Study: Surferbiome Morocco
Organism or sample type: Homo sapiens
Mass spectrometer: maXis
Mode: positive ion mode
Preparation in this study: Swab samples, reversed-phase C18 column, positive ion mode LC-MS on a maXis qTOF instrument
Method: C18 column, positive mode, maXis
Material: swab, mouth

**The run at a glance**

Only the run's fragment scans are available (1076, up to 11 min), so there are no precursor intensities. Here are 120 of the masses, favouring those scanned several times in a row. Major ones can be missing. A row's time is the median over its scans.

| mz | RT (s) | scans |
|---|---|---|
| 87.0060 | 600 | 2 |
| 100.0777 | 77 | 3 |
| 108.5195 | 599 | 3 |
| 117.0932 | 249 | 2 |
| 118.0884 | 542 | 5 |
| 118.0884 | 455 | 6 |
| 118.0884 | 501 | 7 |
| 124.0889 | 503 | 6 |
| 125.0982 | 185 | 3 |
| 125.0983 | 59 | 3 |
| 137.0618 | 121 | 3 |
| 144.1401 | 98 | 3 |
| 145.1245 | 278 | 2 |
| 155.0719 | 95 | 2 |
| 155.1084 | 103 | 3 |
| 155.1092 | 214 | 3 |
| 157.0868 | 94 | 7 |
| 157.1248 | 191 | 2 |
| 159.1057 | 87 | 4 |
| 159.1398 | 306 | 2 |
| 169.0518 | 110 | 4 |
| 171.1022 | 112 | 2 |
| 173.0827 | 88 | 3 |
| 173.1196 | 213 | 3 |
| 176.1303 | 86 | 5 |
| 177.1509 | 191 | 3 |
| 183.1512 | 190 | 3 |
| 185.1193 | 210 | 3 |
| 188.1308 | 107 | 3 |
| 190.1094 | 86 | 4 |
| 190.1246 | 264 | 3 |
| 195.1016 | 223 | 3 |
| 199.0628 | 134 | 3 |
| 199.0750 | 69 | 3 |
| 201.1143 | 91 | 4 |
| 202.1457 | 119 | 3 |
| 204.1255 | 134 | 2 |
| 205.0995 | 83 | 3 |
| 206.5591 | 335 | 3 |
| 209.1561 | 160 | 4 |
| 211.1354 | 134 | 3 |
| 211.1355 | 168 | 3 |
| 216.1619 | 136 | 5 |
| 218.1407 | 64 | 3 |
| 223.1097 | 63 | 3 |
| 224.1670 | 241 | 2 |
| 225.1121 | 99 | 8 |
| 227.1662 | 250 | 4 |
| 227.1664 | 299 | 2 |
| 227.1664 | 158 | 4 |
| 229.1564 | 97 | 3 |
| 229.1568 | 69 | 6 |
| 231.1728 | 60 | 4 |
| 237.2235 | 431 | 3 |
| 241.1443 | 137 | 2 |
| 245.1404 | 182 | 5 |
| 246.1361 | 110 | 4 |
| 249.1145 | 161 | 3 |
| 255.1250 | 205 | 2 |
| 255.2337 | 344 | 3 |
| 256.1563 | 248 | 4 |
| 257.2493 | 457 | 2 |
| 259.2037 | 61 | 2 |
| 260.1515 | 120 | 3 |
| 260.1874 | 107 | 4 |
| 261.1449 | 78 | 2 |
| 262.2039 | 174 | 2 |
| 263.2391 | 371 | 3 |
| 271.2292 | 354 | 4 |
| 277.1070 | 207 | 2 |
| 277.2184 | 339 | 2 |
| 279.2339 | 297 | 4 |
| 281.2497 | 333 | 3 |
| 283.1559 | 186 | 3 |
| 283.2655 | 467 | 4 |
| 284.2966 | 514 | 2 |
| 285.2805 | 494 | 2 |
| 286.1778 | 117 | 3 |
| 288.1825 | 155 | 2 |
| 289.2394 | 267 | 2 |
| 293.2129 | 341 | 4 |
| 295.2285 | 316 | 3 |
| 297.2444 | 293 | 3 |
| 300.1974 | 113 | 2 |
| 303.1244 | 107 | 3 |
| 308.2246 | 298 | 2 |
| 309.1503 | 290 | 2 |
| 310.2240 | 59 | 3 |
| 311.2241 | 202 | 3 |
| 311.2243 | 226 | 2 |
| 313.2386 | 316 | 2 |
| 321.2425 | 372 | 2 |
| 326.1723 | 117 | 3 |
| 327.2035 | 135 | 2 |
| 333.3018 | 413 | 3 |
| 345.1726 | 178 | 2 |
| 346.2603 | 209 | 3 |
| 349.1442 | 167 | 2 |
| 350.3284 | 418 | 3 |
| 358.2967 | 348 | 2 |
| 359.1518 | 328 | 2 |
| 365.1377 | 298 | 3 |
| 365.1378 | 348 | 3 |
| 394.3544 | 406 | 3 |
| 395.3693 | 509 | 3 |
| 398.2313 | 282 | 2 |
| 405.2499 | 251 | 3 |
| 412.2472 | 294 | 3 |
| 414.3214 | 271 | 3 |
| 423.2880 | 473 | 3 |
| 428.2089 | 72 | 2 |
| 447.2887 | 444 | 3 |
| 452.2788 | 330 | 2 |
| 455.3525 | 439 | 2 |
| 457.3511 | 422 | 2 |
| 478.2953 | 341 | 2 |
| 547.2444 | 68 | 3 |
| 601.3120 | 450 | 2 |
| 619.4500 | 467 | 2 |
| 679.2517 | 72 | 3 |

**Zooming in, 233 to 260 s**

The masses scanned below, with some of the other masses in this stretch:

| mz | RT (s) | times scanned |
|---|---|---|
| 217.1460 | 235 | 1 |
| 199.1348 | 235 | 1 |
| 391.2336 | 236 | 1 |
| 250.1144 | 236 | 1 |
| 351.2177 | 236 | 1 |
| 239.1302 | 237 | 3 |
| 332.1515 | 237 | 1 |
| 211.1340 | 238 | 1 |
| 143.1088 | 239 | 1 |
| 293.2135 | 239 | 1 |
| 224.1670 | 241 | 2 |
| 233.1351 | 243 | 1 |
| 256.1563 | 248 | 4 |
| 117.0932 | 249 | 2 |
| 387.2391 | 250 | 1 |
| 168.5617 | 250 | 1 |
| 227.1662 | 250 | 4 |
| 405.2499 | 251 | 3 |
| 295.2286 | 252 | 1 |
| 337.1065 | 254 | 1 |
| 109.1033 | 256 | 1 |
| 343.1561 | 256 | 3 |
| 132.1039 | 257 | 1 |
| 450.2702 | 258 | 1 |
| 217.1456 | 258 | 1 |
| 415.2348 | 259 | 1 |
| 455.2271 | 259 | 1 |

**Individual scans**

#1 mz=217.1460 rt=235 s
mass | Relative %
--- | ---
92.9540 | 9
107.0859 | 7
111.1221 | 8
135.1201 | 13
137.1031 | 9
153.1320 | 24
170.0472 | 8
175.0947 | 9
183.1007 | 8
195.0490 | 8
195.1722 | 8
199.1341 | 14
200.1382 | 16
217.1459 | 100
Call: Best ion formula, uncertain: C11H21O4+.

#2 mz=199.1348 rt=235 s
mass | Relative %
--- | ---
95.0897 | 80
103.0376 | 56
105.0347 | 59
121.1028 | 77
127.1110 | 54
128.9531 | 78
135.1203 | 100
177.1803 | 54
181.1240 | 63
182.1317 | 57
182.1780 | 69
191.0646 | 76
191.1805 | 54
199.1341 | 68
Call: Best ion formula, uncertain: C11H19O3+. Some main peaks are unassigned, so the spectrum may be mixed.

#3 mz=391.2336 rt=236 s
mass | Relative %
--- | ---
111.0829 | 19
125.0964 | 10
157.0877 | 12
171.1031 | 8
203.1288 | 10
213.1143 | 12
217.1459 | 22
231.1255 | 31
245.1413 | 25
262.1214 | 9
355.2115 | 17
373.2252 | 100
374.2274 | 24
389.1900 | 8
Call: Best ion formula, uncertain: C19H35O8+.

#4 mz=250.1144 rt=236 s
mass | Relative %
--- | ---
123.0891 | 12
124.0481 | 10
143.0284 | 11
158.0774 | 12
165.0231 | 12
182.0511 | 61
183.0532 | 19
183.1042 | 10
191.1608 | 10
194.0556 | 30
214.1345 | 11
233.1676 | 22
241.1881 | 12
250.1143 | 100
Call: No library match. No formula scored well. Precursor loses C5H8 to 182.0511.

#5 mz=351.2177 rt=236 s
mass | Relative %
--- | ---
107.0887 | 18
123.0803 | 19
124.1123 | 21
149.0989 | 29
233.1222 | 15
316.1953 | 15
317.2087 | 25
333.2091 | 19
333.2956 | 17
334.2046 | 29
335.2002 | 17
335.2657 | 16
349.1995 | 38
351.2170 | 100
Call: Best ion formula, uncertain: C20H31O5+. A better scan would help confirm this. Some main peaks are unassigned, so the spectrum may be mixed.

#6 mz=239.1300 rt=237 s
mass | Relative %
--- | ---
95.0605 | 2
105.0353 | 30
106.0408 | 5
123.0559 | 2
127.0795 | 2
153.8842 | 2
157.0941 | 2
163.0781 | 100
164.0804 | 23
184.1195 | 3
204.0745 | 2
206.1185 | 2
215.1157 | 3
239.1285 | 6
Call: Ion C13H19O4+, likely [M+H]+ of C13H18O4; structure open. A better scan would help confirm this. Estimated probability 0.93.
Chance of each structure for C13H18O4 [M+H]+: 0.17 1-(2-hydroxypropoxy)propan-2-yl benzoate, CC(O)COCC(C)OC(=O)c1ccccc1; 0.08 1-(1-hydroxypropan-2-yloxy)propan-2-yl benzoate, CC(CO)OCC(C)OC(=O)c1ccccc1; 0.08 2-(2-hydroxypropoxy)propyl benzoate, CC(O)COC(C)COC(=O)c1ccccc1; 0.05 3-(3-hydroxypropoxy)propyl benzoate, O=C(OCCCOCCCO)c1ccccc1; 0.04 2-(1-hydroxypropan-2-yloxy)propyl benzoate, CC(CO)OC(C)COC(=O)c1ccccc1; 0.58 not listed

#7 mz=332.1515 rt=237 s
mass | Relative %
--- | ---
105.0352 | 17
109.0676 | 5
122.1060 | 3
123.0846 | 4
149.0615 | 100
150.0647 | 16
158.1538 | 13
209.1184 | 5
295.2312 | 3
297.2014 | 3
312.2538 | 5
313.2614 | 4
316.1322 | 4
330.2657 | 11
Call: Best ion formula, uncertain: C18H22NO5+. Estimated probability 0.81.

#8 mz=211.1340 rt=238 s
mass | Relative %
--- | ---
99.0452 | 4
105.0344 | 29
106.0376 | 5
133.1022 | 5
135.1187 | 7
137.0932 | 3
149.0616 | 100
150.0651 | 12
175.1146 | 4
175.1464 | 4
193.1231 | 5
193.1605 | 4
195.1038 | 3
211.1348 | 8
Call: Ion C12H19O3+, likely [M+H]+ of C12H18O3; structure open. Estimated probability 0.92.

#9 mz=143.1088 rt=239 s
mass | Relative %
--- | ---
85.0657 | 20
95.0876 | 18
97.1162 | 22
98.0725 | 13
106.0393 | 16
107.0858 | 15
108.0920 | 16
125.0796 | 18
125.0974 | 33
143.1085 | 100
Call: Best ion formula, uncertain: C8H15O2+. Estimated probability 0.71.

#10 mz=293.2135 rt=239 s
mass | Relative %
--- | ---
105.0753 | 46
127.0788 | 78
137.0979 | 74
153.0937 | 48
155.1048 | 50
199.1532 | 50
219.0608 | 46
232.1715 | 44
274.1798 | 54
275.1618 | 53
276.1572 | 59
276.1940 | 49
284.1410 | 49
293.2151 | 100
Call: Best ion formula, uncertain: C18H29O3+. A better scan would help confirm this. Some main peaks are unassigned, so the spectrum may be mixed.

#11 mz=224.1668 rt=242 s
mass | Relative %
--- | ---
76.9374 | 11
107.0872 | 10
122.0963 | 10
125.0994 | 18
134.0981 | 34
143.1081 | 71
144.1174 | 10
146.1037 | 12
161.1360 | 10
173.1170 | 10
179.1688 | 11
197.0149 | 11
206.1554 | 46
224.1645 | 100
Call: Best ion formula, uncertain: C13H22NO2+. Estimated probability 0.79.

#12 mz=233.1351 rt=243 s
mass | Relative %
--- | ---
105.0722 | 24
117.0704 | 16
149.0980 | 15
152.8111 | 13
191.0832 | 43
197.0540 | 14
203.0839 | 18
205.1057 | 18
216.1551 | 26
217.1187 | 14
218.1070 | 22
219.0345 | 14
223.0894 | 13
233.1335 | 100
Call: Best ion formula, uncertain: C18H17+. This spectrum alone may not be enough to confirm it.

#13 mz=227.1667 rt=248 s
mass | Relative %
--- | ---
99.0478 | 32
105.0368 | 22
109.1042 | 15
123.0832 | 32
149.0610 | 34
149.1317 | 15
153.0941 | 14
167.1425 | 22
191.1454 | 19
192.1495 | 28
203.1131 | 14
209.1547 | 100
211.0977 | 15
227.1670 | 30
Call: Best ion formula, uncertain: C13H23O3+.

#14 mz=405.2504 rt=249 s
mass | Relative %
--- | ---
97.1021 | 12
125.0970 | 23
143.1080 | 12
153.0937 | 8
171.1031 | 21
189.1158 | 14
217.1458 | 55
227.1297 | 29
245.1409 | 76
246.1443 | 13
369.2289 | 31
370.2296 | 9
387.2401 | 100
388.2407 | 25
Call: Best ion formula, uncertain: C20H37O8+.

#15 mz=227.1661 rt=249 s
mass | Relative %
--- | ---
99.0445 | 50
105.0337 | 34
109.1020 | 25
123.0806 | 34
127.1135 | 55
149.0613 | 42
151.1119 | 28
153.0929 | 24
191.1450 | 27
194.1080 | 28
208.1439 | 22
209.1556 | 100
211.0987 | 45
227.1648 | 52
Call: Composition C13H23O3+; not identified further.

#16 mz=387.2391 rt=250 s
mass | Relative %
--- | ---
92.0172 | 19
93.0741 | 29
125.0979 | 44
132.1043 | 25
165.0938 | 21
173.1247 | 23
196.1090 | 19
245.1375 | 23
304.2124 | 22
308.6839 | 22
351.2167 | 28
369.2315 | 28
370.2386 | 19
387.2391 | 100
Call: Composition C20H35O7+; not identified further. Another ion of the same compound would help confirm this.

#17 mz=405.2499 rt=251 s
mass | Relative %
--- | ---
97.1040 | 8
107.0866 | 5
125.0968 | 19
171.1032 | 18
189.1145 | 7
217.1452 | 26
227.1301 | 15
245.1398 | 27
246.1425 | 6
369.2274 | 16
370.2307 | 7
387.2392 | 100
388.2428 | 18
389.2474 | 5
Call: Best ion formula, uncertain: C20H37O8+.

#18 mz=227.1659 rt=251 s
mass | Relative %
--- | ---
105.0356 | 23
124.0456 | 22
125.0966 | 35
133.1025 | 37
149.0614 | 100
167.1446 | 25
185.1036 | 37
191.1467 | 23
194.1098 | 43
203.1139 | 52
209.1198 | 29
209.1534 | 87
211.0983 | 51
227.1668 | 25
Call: Best ion formula, uncertain: C13H23O3+. Some main peaks are unassigned, so the spectrum may be mixed.

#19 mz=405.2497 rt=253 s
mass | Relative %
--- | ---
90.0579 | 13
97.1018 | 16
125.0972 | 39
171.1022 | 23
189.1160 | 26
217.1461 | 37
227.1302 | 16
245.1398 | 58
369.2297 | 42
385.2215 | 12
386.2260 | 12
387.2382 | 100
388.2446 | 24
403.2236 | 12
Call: Best ion formula, uncertain: C20H37O8+.

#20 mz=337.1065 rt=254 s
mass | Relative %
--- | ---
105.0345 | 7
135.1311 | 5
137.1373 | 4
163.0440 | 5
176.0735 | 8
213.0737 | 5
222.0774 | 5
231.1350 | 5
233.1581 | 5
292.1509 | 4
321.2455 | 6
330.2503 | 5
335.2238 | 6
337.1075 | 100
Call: Composition C18H18NaO5+; not identified further. Another ion of the same compound would help confirm this.

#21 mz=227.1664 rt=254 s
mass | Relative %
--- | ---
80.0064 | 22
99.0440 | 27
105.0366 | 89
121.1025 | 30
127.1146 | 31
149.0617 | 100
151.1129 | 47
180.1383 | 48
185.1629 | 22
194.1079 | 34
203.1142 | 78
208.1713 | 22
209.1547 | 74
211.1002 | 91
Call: Best ion formula, uncertain: C13H23O3+. A better scan would help confirm this. Some main peaks are unassigned, so the spectrum may be mixed.

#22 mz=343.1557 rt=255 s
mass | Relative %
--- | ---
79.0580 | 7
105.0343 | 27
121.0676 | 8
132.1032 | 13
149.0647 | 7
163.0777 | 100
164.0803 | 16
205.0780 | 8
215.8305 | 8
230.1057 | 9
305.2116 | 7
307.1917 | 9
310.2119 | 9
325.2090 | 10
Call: Likely Di(propylene glycol) dibenzoate, CC(COCC(C)OC(=O)c1ccccc1)OC(=O)c1ccccc1 or a close isomer (C20H22O5, [M+H]+). Estimated probability 0.74.
Chance of each structure for C20H22O5 [M+H]+: 0.43 Di(propylene glycol) dibenzoate, CC(COCC(C)OC(=O)c1ccccc1)OC(=O)c1ccccc1; 0.06 2-(2-benzoyloxypropoxy)propyl benzoate, CC(COC(=O)c1ccccc1)OCC(C)OC(=O)c1ccccc1; 0.06 3-(3-benzoyloxypropoxy)propyl benzoate, O=C(OCCCOCCCOC(=O)c1ccccc1)c1ccccc1; 0.45 not listed

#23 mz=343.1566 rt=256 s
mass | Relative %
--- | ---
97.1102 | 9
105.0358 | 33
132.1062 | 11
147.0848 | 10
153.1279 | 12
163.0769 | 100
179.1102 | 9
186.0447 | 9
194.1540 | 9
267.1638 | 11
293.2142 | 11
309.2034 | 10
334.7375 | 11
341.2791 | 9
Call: Tentatively Di(propylene glycol) dibenzoate, CC(COCC(C)OC(=O)c1ccccc1)OC(=O)c1ccccc1 or a related isomer (C20H22O5, [M+H]+). Estimated probability 0.57.
Chance of each structure for C20H22O5 [M+H]+: 0.43 Di(propylene glycol) dibenzoate, CC(COCC(C)OC(=O)c1ccccc1)OC(=O)c1ccccc1; 0.07 2-(2-benzoyloxypropoxy)propyl benzoate, CC(COC(=O)c1ccccc1)OCC(C)OC(=O)c1ccccc1; 0.06 3-(3-benzoyloxypropoxy)propyl benzoate, O=C(OCCCOCCCOC(=O)c1ccccc1)c1ccccc1; 0.44 not listed

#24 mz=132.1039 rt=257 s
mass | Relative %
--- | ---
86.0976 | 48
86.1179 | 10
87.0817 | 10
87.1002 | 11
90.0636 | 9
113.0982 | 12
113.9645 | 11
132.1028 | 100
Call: Ion C6H14NO2+, likely [M+H]+ of C6H13NO2; structure open. Estimated probability 0.88. Class: Carboxylic acids and derivatives. A better scan would help confirm this.
Chance of each structure for C6H13NO2 [M+H]+: 0.30 Leucine, CC(C)CC(N)C(=O)O; 0.04 Isoleucine, CCC(C)C(N)C(=O)O; 0.66 not listed

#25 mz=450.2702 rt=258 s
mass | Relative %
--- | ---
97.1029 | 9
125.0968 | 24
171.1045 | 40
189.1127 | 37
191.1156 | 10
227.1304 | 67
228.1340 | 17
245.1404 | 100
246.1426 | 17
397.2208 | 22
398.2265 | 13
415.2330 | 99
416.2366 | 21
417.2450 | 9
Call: Best ion formula, uncertain: C21H40NO9+.

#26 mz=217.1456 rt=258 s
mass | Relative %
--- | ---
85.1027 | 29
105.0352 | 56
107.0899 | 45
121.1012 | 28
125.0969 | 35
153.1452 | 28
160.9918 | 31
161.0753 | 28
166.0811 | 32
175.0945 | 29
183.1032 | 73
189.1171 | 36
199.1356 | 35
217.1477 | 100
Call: Best ion formula, uncertain: C11H21O4+.

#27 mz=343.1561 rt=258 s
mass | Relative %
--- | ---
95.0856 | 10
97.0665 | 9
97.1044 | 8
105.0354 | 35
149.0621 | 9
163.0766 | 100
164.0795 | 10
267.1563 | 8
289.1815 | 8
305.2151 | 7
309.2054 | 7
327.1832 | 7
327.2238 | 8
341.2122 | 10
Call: Likely Di(propylene glycol) dibenzoate, CC(COCC(C)OC(=O)c1ccccc1)OC(=O)c1ccccc1 or a close isomer (C20H22O5, [M+H]+). Estimated probability 0.74.
Chance of each structure for C20H22O5 [M+H]+: 0.43 Di(propylene glycol) dibenzoate, CC(COCC(C)OC(=O)c1ccccc1)OC(=O)c1ccccc1; 0.06 2-(2-benzoyloxypropoxy)propyl benzoate, CC(COC(=O)c1ccccc1)OCC(C)OC(=O)c1ccccc1; 0.05 3-(3-benzoyloxypropoxy)propyl benzoate, O=C(OCCCOCCCOC(=O)c1ccccc1)c1ccccc1; 0.46 not listed

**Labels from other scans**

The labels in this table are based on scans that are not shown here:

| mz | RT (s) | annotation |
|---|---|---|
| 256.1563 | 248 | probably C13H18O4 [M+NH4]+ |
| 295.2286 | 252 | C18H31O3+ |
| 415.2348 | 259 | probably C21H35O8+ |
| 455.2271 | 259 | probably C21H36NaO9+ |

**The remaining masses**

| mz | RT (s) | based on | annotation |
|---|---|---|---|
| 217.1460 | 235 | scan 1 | tentatively C11H21O4+ |
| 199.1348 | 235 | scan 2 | tentatively C11H19O3+ (the spectrum may be mixed) |
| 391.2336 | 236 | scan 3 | tentatively C19H35O8+ |
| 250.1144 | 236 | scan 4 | no label |
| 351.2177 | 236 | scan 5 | tentatively C20H31O5+ (the spectrum may be mixed) |
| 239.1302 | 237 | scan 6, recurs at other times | probably C13H18O4 [M+H]+ (perhaps background, or a peak's tail) |
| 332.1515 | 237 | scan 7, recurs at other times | tentatively C18H22NO5+ (perhaps background, or a peak's tail) |
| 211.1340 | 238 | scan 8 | probably C12H18O3 [M+H]+ |
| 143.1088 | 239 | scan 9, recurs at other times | tentatively C8H15O2+ (perhaps background, or a peak's tail) |
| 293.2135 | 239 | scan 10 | tentatively C18H29O3+ (the spectrum may be mixed) |
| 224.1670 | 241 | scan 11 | tentatively C13H22NO2+ |
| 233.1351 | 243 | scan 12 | tentatively C18H17+ |
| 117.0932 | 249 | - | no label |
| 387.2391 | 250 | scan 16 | probably C20H35O7+ |
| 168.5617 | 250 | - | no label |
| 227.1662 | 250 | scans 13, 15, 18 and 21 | tentatively C13H23O3+ |
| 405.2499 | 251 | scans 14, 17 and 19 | tentatively C20H37O8+ |
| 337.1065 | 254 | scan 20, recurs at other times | probably C18H18NaO5+ (perhaps background, or a peak's tail) |
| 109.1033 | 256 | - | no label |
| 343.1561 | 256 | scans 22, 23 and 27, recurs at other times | likely Di(propylene glycol) dibenzoate or an isomer, C20H22O5 [M+H]+, usually a lab contaminant (perhaps background, or a peak's tail) |
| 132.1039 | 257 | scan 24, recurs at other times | probably C6H13NO2 [M+H]+ (perhaps background, or a peak's tail) |
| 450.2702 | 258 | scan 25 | tentatively C21H40NO9+ |
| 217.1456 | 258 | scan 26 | tentatively C11H21O4+ |